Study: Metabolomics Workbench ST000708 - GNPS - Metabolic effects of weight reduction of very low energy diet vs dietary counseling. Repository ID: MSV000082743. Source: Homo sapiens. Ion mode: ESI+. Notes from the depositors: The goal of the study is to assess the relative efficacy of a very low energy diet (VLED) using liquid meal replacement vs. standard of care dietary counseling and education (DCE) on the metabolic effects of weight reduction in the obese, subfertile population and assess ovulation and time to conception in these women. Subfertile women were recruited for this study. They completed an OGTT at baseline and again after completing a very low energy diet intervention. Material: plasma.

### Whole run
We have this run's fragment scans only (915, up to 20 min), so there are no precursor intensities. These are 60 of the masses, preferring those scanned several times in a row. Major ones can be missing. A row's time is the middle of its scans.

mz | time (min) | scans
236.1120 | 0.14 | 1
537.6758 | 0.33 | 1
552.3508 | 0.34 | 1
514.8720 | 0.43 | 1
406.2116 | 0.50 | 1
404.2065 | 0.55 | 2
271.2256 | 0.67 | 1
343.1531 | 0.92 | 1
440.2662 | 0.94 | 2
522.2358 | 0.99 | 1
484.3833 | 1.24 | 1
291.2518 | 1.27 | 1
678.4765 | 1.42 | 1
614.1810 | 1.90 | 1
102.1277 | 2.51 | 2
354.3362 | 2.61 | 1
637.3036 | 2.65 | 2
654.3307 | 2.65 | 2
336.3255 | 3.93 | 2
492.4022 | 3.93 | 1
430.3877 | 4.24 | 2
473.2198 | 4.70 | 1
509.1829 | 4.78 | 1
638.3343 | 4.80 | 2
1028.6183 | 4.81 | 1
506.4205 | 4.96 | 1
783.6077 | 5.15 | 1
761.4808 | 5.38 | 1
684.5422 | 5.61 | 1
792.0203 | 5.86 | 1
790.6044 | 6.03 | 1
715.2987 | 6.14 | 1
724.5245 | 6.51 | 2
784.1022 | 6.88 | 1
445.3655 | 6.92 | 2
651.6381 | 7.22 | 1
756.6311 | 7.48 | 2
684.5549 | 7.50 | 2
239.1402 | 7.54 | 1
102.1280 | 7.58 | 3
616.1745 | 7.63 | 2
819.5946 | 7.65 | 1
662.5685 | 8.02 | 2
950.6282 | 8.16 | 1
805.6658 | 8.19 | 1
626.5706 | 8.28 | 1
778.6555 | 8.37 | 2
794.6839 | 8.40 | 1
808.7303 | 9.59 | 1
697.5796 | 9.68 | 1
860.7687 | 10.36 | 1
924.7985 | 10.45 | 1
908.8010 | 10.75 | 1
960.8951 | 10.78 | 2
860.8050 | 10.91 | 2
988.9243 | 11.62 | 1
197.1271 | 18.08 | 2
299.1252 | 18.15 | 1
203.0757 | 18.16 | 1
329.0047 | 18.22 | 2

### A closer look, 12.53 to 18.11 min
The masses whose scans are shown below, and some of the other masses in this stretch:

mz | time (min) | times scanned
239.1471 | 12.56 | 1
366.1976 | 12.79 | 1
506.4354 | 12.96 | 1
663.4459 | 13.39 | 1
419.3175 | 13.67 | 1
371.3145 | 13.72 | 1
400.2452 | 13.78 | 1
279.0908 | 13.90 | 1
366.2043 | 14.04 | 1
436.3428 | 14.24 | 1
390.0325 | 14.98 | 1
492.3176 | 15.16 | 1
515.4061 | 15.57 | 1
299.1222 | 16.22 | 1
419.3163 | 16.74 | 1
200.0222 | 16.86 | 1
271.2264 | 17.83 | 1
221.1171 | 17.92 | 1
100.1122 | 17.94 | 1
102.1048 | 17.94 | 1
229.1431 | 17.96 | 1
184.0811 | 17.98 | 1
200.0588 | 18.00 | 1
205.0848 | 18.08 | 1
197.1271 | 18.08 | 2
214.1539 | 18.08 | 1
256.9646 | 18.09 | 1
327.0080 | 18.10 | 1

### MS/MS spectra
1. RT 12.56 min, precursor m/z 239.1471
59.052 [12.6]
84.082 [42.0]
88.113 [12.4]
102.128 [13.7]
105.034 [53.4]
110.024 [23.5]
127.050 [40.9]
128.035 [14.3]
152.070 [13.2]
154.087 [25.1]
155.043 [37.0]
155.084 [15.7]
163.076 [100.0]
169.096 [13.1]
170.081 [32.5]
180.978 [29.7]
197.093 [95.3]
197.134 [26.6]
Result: Small ions: 102.128 C6H16N+.

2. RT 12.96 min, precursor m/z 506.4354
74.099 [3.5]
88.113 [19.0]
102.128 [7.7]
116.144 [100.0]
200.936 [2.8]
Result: Ranked ion formulas (unconfirmed): C35H56NO+, score 0.70. If right, neutral C35H55NO, [M+H]+. If C35H56NO+: fragments: 116.144 C7H18N+, 102.128 C6H16N+.

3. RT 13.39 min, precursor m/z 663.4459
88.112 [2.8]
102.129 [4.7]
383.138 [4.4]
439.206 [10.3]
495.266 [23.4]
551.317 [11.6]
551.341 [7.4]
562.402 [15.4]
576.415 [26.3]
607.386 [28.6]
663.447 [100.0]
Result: Losses from the precursor: C4H8 to 607.386. Small ions: 88.112 C5H14N+.

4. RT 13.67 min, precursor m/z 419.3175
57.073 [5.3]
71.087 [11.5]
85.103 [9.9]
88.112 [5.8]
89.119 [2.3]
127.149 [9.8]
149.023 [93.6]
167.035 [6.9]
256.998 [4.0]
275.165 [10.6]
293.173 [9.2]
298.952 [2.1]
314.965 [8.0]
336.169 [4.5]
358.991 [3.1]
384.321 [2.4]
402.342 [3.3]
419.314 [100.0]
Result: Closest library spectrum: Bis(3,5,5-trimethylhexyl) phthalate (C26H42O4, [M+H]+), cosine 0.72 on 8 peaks; too weak to name it. Small ions: 88.112 C5H14N+.

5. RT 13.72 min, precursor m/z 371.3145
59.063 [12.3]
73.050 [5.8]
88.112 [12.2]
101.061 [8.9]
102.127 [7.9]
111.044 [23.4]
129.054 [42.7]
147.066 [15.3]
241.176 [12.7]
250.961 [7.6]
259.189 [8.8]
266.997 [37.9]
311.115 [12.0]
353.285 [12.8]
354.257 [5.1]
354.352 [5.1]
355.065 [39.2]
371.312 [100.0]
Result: Small ions: 102.127 C6H16N+, 88.112 C5H14N+.

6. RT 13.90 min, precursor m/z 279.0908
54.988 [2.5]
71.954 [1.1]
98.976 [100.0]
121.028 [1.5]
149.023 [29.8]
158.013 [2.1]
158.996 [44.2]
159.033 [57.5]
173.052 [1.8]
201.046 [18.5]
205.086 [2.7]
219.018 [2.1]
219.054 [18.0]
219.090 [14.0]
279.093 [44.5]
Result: Reads as metal adduct ion. Estimated probability 0.56.

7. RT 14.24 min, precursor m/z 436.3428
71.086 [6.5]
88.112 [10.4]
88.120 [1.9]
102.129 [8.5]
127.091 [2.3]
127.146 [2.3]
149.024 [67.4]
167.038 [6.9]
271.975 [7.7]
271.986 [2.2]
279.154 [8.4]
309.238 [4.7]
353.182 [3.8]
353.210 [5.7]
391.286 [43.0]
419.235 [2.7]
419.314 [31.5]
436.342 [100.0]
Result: C26H46NO4+; most likely C26H42O4 as [M+NH4]+. No structure assigned. A better scan would help confirm this. Estimated probability 0.86.
Peaks: 71.086: C5H11+; 149.024: C8H5O3+; 391.286: C24H39O4+; 419.314: C26H43O4+; 436.342: precursor

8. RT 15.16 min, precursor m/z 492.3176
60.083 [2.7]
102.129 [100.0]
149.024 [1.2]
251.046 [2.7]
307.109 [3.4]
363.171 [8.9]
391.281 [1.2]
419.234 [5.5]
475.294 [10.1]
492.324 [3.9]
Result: C26H48NNaO4P+ fits the precursor's mass; [M+Na]+ of C26H48NO4P. Structure not assigned.
Peaks: 102.129: C6H16N+; 363.171: C18H29NaO4P+; 419.234: C22H37NaO4P+; 475.294: C26H45NaO4P+; 492.324: precursor

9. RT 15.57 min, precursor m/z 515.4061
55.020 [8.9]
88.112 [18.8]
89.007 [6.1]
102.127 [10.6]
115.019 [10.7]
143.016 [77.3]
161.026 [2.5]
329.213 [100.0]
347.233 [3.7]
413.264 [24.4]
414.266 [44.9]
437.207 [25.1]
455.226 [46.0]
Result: Small ions: 102.127 C6H16N+, 88.112 C5H14N+.

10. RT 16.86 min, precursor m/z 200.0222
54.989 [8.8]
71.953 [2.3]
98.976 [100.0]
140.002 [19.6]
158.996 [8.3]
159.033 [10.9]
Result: Likely calcium adduct ion: CaC6H10NO4+. Estimated probability 0.80.

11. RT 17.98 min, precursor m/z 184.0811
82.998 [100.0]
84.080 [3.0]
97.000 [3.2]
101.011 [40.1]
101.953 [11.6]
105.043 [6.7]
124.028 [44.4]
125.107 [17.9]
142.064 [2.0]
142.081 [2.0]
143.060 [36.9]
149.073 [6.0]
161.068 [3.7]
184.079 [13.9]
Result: No annotation.

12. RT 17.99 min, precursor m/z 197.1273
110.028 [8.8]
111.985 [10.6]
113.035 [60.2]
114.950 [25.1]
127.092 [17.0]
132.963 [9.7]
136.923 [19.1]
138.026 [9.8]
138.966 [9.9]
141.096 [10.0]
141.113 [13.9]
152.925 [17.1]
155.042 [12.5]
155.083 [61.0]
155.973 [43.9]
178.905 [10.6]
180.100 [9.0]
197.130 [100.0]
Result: Tentative composition C10H17N2O2+.

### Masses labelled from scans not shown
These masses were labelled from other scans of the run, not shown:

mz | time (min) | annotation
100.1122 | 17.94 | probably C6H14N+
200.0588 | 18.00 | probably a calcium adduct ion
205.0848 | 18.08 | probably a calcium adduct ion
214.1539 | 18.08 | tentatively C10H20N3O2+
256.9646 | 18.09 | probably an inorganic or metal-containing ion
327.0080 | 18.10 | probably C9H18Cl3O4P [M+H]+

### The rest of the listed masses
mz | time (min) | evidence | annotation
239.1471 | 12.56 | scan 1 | unlabelled
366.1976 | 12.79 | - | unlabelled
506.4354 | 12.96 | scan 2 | unlabelled
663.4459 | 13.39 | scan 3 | unlabelled
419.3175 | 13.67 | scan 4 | unlabelled
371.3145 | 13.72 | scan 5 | unlabelled
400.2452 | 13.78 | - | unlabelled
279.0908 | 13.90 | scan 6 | probably a metal adduct ion
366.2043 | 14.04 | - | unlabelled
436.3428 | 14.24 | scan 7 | probably C26H42O4 [M+NH4]+
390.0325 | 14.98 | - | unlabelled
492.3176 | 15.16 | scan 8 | probably C26H48NO4P [M+Na]+
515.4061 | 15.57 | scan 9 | unlabelled
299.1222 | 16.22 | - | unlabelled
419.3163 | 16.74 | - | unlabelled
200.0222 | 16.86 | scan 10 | probably a calcium adduct ion
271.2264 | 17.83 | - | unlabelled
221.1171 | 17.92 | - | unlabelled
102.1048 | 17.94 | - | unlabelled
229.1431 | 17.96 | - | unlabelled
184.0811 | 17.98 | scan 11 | unlabelled
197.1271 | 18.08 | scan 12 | tentatively C10H17N2O2+